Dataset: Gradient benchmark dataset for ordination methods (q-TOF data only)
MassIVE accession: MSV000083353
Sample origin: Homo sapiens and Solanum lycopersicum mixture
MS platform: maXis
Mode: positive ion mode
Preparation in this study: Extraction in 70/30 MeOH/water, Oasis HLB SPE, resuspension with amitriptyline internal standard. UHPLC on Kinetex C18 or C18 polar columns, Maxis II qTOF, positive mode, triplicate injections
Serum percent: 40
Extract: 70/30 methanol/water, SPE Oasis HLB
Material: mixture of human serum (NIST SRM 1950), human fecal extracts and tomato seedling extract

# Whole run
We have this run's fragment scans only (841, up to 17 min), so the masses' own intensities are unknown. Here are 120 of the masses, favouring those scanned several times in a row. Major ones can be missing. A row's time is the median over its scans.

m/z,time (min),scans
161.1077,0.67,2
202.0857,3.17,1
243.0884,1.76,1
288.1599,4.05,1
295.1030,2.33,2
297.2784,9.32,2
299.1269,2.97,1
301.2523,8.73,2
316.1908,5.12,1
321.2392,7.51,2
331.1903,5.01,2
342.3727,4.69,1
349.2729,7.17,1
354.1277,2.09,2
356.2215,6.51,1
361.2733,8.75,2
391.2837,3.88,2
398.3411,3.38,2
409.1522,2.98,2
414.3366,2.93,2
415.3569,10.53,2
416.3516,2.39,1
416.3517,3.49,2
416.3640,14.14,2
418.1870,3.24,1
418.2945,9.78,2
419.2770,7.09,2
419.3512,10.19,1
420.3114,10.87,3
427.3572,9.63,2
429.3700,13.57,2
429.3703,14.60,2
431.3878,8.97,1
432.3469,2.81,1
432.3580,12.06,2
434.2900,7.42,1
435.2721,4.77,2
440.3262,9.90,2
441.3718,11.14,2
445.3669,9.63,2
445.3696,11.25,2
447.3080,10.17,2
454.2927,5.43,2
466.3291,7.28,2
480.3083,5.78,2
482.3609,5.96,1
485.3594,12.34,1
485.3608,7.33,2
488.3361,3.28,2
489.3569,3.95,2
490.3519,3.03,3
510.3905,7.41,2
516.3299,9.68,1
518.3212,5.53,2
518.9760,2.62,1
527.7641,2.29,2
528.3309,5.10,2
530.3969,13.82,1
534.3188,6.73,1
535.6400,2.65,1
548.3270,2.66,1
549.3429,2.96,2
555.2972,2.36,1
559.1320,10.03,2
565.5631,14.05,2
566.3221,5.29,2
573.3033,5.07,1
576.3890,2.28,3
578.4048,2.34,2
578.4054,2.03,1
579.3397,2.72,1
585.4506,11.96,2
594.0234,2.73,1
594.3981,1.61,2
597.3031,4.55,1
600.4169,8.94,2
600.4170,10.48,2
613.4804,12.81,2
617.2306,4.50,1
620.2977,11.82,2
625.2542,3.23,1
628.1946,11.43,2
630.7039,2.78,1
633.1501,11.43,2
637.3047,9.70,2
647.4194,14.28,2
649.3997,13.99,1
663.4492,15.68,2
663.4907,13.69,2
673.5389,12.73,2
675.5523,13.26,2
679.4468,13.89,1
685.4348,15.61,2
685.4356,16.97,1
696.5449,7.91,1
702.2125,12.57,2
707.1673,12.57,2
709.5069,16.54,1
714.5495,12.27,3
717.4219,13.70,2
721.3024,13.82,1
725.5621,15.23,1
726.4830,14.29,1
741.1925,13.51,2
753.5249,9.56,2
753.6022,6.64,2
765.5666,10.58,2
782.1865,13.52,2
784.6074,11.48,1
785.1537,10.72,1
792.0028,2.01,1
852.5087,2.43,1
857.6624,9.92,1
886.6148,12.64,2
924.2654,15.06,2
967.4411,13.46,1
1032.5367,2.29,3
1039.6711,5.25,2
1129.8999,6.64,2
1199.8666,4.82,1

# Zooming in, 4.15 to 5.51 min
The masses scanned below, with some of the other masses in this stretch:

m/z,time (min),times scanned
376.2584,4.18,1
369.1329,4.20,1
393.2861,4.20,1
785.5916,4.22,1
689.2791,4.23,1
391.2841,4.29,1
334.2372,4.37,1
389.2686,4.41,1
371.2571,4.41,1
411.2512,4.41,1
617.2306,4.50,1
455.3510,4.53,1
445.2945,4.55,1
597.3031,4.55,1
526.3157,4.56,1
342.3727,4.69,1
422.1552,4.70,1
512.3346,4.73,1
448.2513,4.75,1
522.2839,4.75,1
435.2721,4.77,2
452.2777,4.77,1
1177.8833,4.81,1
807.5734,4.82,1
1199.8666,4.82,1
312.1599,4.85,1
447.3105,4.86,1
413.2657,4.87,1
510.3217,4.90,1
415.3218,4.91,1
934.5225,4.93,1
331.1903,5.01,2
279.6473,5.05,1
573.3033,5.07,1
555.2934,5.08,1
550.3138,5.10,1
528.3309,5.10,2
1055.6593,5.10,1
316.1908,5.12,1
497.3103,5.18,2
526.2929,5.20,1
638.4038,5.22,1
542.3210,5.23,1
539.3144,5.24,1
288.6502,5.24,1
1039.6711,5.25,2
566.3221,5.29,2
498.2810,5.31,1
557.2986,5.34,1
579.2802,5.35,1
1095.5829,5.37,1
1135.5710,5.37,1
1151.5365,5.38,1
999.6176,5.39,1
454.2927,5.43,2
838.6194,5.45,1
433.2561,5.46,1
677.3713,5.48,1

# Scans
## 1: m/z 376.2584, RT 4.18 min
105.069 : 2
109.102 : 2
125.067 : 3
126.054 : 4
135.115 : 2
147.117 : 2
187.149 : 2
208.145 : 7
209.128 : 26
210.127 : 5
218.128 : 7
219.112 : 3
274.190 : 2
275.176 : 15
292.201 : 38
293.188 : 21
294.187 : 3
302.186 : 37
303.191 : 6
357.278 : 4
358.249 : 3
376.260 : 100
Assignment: Tentatively CC(C)(C)C(=O)Nc1cc(NC(=O)C(C)(C)C)cc(NC(=O)C(C)(C)C)c1 or a related isomer (C21H33N3O3, [M+H]+). Estimated probability 0.52.
Peak formulas, by exact mass:
  105.069: C8H9+
  126.054: C6H8NO2+
  208.145: C11H18N3O+ (loss of C10H16O2)
  209.128: C11H17N2O2+ (loss of C10H17NO)
  218.128: C12H16N3O+ (loss of C9H18O2)
  219.112: C12H15N2O2+ (loss of C9H19NO)
  274.190: C16H24N3O+ (loss of C5H10O2)
  292.201: C16H26N3O2+ (loss of C5H8O)
  302.186: C17H24N3O2+ (loss of C4H10O)
  358.249: C21H32N3O2+ (loss of H2O)
  376.260: C21H34N3O3+ precursor
Possible structures for C21H33N3O3 [M+H]+ (probability):
  CC(C)(C)C(=O)Nc1cc(NC(=O)C(C)(C)C)cc(NC(=O)C(C)(C)C)c1: 0.40
  something else: 0.60

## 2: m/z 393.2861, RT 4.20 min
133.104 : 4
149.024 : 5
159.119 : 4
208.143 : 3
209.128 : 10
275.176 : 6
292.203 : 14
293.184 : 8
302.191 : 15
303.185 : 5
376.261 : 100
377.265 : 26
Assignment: Elutes with scan 1, and the two masses fit one molecule, C21H33N3O3, as [M+H]+ there and [M+NH4]+ here. So this ion is probably C21H37N4O3+.

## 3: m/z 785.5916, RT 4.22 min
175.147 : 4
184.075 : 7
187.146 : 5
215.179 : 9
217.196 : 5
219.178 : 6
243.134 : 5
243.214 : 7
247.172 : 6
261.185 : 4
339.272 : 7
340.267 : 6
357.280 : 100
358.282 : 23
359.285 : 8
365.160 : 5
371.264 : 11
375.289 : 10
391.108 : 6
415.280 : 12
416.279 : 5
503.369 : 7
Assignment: The ion is C48H81O8+.

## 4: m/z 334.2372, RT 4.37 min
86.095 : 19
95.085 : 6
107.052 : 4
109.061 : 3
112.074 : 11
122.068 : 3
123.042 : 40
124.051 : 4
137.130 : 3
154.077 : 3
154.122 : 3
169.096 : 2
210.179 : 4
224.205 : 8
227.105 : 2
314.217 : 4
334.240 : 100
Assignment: Small ions: 154.122 C9H16NO+, 95.085 C7H11+.

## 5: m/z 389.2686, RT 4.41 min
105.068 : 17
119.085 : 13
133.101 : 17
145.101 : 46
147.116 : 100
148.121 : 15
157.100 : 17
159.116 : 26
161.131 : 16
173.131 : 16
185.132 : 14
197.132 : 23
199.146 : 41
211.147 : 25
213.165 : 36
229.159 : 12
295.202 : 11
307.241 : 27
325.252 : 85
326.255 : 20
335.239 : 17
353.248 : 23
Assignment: Tentatively 3,12-Diketocholanic acid, CC(CCC(=O)O)C1CCC2C3CCC4CC(=O)CCC4(C)C3CC(=O)C12C or a related isomer (C24H36O4, [M+H]+). Estimated probability 0.52. Class: Steroids and steroid derivatives.
Peak formulas, by exact mass:
  119.085: C9H11+
  133.101: C10H13+
  145.101: C11H13+
  147.116: C11H15+
  157.100: C12H13+
  159.116: C12H15+
  161.131: C12H17+
  173.131: C13H17+
  185.132: C14H17+
  197.132: C15H17+ (loss of C9H20O4)
  211.147: C16H19+ (loss of C8H18O4)
  229.159: C16H21O+ (loss of C8H16O3)
  307.241: C23H31+
  325.252: C23H33O+ (loss of CH2O2 + H2O)
Possible structures for C24H36O4 [M+H]+ (probability):
  3,12-Diketocholanic acid, CC(CCC(=O)O)C1CCC2C3CCC4CC(=O)CCC4(C)C3CC(=O)C12C: 0.40
  7,12-Dioxo-5beta-cholan-24-oic acid, CC(CCC(=O)O)C1CCC2C3C(=O)CC4CCCCC4(C)C3CC(=O)C12C: 0.03
  something else: 0.57

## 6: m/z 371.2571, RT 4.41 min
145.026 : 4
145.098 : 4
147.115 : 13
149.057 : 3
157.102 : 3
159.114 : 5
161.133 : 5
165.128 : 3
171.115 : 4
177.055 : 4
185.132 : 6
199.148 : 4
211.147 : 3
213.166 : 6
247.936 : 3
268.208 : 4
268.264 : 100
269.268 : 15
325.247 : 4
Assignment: The ion is C24H35O3+. This scan alone may not settle the call. Some main peaks are unassigned, so the spectrum may be mixed.

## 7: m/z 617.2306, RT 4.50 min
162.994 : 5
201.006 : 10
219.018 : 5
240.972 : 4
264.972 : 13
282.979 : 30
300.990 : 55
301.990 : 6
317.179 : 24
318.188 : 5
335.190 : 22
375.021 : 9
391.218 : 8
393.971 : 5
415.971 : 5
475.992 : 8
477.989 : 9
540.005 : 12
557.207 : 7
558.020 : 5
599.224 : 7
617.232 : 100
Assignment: Mass differences fit C2H4O2 to 557.207.

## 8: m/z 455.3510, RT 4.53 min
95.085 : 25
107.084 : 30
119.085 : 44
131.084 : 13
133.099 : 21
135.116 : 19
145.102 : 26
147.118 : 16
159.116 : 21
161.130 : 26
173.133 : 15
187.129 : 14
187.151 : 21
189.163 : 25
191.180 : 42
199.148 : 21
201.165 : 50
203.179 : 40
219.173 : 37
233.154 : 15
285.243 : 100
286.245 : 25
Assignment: The ion is C30H47O3+.

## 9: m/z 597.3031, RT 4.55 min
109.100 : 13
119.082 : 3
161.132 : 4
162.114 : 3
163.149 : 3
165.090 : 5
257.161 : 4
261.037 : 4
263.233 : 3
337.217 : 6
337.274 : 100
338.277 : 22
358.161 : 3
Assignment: Likely the lipid LPI 18:2 (C27H49O12P, [M+H]+). Estimated probability 0.90.
Peak formulas, by exact mass:
  109.100: C8H13+
  161.132: C12H17+
  165.090: C10H13O2+
  261.037: C13H9O6+
  337.274: C21H37O3+

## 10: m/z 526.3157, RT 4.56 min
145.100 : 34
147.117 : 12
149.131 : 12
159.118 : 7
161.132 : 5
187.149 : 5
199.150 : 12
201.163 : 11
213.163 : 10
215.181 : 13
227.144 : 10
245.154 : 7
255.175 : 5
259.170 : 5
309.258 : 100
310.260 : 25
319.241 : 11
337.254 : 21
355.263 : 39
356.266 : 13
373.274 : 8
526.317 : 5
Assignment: Small ions: 161.132 C12H17+, 147.117 C11H15+.

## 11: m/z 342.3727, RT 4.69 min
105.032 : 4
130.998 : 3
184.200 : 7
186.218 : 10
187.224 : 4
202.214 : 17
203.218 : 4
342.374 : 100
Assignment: Ion formula probably C22H48NO+. This scan alone may not settle the call.

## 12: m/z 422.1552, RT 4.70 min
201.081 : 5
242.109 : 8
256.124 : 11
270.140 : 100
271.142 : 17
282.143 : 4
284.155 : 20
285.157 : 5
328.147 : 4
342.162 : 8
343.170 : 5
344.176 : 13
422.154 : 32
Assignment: Tentatively CC(C)c1nc(N(C)S(C)(=O)=O)nc(-c2ccc(F)cc2)c1C=CC1OCCO1 or a related isomer (C20H24FN3O4S, [M+H]+). Estimated probability 0.52.
Peak formulas, by exact mass:
  201.081: C12H10FN2+
  270.140: C16H17FN3+ (loss of C4H8O4S)
  284.155: C17H19FN3+ (loss of C3H6O4S)
  344.176: C19H23FN3O2+ (loss of CH2O2S)
  422.154: C20H25FN3O4S+ precursor

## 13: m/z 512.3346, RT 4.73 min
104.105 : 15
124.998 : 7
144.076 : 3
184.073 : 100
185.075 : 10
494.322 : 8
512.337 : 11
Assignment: Tentatively the lipid LPC 16:0;O (C24H50NO8P, [M+H]+). This scan alone may not settle the call. Estimated probability 0.78.
Peak formulas, by exact mass:
  184.073: C5H15NO4P+
  494.322: C24H49NO7P+ (loss of H2O)
  512.337: C24H51NO8P+ precursor

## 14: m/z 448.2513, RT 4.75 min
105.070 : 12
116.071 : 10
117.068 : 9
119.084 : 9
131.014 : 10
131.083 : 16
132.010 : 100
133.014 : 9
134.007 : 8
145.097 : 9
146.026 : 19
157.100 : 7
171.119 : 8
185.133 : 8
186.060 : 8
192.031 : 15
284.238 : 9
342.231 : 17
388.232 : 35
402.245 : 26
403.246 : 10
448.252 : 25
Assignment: Mass differences fit CH2O2 to 402.245. Small ions: 157.100 C12H13+, 116.071 C5H10NO2+, 105.070 C8H9+.

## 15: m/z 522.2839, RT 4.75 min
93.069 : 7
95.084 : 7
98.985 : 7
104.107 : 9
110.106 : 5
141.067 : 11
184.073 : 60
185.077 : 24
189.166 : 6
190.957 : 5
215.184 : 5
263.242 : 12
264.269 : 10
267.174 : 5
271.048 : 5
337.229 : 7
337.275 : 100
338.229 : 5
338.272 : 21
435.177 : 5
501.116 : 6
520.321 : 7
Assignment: Ion formula probably C24H45NO9P+. This scan alone may not settle the call.

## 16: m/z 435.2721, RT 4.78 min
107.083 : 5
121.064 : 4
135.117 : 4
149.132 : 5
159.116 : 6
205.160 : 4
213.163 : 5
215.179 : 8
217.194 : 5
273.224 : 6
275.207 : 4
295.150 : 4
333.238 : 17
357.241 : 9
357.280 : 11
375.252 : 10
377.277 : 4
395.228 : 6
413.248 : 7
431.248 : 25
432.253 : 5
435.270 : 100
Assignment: Small ions: 159.116 C12H15+, 149.132 C11H17+, 135.117 C10H15+.

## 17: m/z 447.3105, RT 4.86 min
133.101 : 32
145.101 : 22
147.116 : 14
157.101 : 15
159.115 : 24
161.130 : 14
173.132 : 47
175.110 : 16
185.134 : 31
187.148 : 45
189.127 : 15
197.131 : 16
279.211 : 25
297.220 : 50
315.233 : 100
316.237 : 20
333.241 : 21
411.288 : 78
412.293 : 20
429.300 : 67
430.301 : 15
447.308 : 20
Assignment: Ion C27H43O5+, likely [M+H]+ of C27H42O5; structure open. Estimated probability 0.92.
Peak formulas, by exact mass:
  133.101: C10H13+
  145.101: C11H13+
  147.116: C11H15+
  157.101: C12H13+
  159.115: C12H15+
  173.132: C13H17+
  187.148: C14H19+
  189.127: C13H17O+
  197.131: C15H17+
  297.220: C21H29O+ (loss of C6H14O4)
  333.241: C21H33O3+ (loss of C6H10O2)
  411.288: C27H39O3+ (loss of 2 H2O)
  429.300: C27H41O4+ (loss of H2O)
  447.308: C27H43O5+ precursor
Possible structures for C27H42O5 [M+H]+ (probability):
  CC1CCC2(OC1)OC1CC3C4CCC5CC(O)C(O)CC5(C)C4CC(=O)C3(C)C1C2C: 0.25
  CC1CCC2(OC1)OC1CC3C4CCC5CC(O)CCC5(C)C4CC(=O)C3(C)C1(O)C2C: 0.12
  CC1CCC2(OC1)OC1(O)CC3C4CCC5CC(O)CCC5(C)C4CC(=O)C3(C)C1C2C: 0.04
  something else: 0.59

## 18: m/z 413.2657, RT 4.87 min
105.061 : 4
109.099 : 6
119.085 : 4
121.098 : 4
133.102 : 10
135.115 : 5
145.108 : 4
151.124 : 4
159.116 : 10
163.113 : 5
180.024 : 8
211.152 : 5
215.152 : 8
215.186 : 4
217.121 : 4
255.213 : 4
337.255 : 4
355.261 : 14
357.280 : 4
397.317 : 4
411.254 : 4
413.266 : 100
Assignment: Ion C24H38NaO4+, likely [M+Na]+ of C24H38O4; structure open.

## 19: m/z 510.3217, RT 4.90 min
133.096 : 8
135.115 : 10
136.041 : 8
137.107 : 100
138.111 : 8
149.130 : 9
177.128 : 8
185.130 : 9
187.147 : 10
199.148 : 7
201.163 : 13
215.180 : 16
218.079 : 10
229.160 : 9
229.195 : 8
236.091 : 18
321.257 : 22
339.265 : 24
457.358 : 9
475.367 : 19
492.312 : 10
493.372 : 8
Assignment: Ion formula probably C31H44NO5+. Another ion of the same compound would help confirm this. Some main peaks are unassigned, so the spectrum may be mixed.

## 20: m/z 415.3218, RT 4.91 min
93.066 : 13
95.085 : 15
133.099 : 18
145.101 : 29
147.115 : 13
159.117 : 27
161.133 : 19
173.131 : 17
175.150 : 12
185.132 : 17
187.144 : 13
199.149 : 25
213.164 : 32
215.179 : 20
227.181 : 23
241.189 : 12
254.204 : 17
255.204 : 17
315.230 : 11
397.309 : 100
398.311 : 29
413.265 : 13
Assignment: Ion formula probably C27H43O3+. This scan alone may not settle the call.

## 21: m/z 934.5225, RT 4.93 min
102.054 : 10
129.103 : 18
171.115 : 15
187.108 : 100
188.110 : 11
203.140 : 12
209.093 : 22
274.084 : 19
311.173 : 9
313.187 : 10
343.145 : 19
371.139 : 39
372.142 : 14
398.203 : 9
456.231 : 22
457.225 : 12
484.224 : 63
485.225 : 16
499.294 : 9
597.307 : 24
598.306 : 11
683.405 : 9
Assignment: Small ions: 129.103 C6H13N2O+, 102.054 C4H8NO2+.

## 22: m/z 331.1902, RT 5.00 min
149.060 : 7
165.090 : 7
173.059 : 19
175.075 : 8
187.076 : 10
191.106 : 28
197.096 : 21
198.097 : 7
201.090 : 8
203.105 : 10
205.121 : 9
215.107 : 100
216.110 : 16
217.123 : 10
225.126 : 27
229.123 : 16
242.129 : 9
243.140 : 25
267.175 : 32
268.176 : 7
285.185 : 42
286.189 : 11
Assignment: [M+H]+ of C20H26O4; best candidate, uncertain: Carnosol, CC(C)c1cc2c(c(O)c1O)C13CCCC(C)(C)C1CC2OC3=O. Estimated probability 0.64. Class: Prenol lipids.
Peak formulas, by exact mass:
  149.060: C9H9O2+ (loss of C11H18O2)
  165.090: C10H13O2+ (loss of C10H14O2)
  173.059: C11H9O2+ (loss of C9H18O2)
  175.075: C11H11O2+ (loss of C9H16O2)
  191.106: C12H15O2+ (loss of C8H12O2)
  197.096: C14H13O+ (loss of C6H14O3)
  201.090: C13H13O2+ (loss of C7H14O2)
  203.105: C13H15O2+ (loss of C7H12O2)
  205.121: C13H17O2+ (loss of C7H10O2)
  215.107: C14H15O2+ (loss of C6H12O2)
  225.126: C16H17O+ (loss of C4H10O3)
Possible structures for C20H26O4 [M+H]+ (probability):
  Carnosol, CC(C)c1cc2c(c(O)c1O)C13CCCC(C)(C)C1CC2OC3=O: 0.64
  CC(C)c1cc2c(c(O)c1O)C1C3CCC(C)(C)C1CC2OC3=O: 0.05
  CC(C)c1cc(O)c2c(c1O)C1CC3C(C)(C)CCCC23C(=O)O1: 0.04
  CC(C)C1=CC(=O)C2=C(CCC3C(C)(C)CCCC23C(=O)O)C1=O: 0.03
  something else: 0.24

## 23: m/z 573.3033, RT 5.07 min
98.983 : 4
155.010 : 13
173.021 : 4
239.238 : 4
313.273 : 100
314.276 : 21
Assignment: Ion formula probably C25H50O12P+. Another ion of the same compound would help confirm this. Estimated probability 0.67.
Peak formulas, by exact mass:
  155.010: C3H8O5P+
  313.273: C19H37O3+

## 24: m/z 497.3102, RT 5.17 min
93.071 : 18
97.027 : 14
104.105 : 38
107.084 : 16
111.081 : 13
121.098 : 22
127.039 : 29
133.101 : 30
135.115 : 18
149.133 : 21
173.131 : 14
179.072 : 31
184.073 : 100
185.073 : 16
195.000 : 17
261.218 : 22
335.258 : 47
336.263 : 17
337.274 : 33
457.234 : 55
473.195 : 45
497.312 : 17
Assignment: Mass differences fit C6H10O5 to 335.258. Small ions: 173.131 C13H17+, 133.101 C10H13+, 127.039 C6H7O3+.

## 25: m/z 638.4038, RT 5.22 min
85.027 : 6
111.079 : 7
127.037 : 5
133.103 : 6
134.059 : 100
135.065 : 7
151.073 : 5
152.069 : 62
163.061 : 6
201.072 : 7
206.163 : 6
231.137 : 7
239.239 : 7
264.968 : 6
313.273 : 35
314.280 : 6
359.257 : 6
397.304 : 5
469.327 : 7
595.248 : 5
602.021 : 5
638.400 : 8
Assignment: Ion formula probably C38H56NO7+. Estimated probability 0.80.
Peak formulas, by exact mass:
  111.079: C7H11O+
  134.059: C8H8NO+
  231.137: C15H19O2+
  313.273: C19H37O3+
  359.257: C23H35O3+
  469.327: C30H45O4+ (loss of C8H11NO3)
  638.400: C38H56NO7+ precursor
Possible structures for C38H55NO7 [M+H]+ (probability):
  CNc1ccccc1C(=O)OC1CC2(C)C(O)CC3(C)C4(C)CCC5C(C)(CO)C(O)CCC5(C)C4CC4OC43C2CC1(C)C=O: 0.15
  CNc1ccccc1C(=O)OC1CC2(C)C(O)CC3(C)C(C(=O)CC4C5(C)CCC(O)C(C)(CO)C5CCC43C)C2CC1(C)C=O: 0.15
  something else: 0.70

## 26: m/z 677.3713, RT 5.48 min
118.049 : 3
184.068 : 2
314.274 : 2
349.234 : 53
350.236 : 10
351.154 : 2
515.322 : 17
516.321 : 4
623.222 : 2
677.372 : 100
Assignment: Ion formula probably C31H58NaO14+.
Peak formulas, by exact mass:
  349.234: C19H34NaO4+
  677.372: C31H58NaO14+ precursor

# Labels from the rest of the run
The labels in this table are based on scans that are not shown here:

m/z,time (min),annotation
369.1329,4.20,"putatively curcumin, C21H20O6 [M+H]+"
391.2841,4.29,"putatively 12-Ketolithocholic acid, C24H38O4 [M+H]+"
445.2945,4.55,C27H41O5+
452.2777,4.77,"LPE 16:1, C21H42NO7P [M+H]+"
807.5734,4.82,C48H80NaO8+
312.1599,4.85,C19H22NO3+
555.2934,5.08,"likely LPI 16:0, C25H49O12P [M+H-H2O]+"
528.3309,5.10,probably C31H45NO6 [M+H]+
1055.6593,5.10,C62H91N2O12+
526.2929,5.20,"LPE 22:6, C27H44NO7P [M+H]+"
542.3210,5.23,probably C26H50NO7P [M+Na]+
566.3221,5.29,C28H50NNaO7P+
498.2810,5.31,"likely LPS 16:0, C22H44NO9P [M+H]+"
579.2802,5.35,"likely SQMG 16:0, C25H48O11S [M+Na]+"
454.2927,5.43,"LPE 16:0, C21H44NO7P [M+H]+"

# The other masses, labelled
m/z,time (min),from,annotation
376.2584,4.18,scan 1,"tentatively CC(C)(C)C(=O)Nc1cc(NC(=O)C(C)(C)C)cc(NC(=O)C(C)(C)C)c1 or an isomer, C21H33N3O3 [M+H]+, usually a lab contaminant"
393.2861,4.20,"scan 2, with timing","probably [M+NH4]+ of the molecule that gives 376.2584 (C21H33N3O3), usually a lab contaminant"
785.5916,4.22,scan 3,probably C48H81O8+
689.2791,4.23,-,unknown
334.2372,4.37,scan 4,unknown
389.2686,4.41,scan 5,"tentatively 3,12-Diketocholanic acid or an isomer, C24H36O4 [M+H]+"
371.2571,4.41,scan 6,probably C24H35O3+ (the spectrum may be mixed)
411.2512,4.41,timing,"probably [M+Na]+ of the molecule that gives 389.2686 (tentatively 3,12-Diketocholanic acid or an isomer)"
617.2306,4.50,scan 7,unknown
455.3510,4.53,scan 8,probably C30H47O3+
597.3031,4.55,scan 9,"likely LPI 18:2, C27H49O12P [M+H]+"
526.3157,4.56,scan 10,unknown
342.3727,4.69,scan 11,tentatively C22H48NO+
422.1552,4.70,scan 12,"tentatively CC(C)c1nc(N(C)S(C)(=O)=O)nc(-c2ccc(F)cc2)c1C=CC1OCCO1 or an isomer, C20H24FN3O4S [M+H]+"
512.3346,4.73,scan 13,"tentatively LPC 16:0;O, C24H50NO8P [M+H]+"
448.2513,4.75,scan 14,unknown
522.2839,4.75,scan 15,tentatively C24H45NO9P+
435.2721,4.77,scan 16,unknown
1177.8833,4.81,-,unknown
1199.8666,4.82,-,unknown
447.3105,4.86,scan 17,probably C27H42O5 [M+H]+
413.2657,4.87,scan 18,probably C24H38O4 [M+Na]+
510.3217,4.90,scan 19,tentatively C31H44NO5+ (the spectrum may be mixed)
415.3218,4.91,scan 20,tentatively C27H43O3+
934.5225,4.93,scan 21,unknown
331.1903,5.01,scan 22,"tentatively Carnosol, C20H26O4 [M+H]+"
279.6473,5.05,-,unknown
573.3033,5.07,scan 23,tentatively C25H50O12P+
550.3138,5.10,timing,probably [M+Na]+ of the molecule that gives 528.3309 (C31H45NO6)
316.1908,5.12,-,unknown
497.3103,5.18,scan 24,unknown
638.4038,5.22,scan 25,tentatively C38H56NO7+
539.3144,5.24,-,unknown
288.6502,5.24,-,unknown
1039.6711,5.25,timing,probably [2M+H]+ of the molecule that gives 542.3210 (C26H50NO7P)
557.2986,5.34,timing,probably [M+H]+ of the molecule that gives 579.2802 (likely SQMG 16:0)
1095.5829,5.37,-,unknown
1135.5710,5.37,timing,probably [2M+Na]+ of the molecule that gives 579.2802 (likely SQMG 16:0)
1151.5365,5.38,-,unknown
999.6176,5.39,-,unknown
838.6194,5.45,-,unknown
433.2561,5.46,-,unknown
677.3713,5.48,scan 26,tentatively C31H58NaO14+

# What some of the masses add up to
- At 4.18 min, 2 masses probably come from one molecule, tentatively CC(C)(C)C(=O)Nc1cc(NC(=O)C(C)(C)C)cc(NC(=O)C(C)(C)C)c1 or an isomer (C21H33N3O3), usually a lab contaminant: 376.2584 [M+H]+ and 393.2861 [M+NH4]+.
- At 4.41 min, 2 masses probably come from one molecule, tentatively 3,12-Diketocholanic acid or an isomer (C24H36O4): 389.2686 [M+H]+ and 411.2512 [M+Na]+.
- At 5.10 min, 2 masses probably come from one molecule, C31H45NO6: 528.3309 [M+H]+ and 550.3138 [M+Na]+.
- At 5.23 min, 2 masses probably come from one molecule, C26H50NO7P: 542.3210 [M+Na]+ and 1039.6711 [2M+H]+.
- At 5.35 min, 3 masses probably come from one molecule, likely SQMG 16:0 (C25H48O11S): 579.2802 [M+Na]+, 557.2986 [M+H]+ and 1135.5710 [2M+Na]+.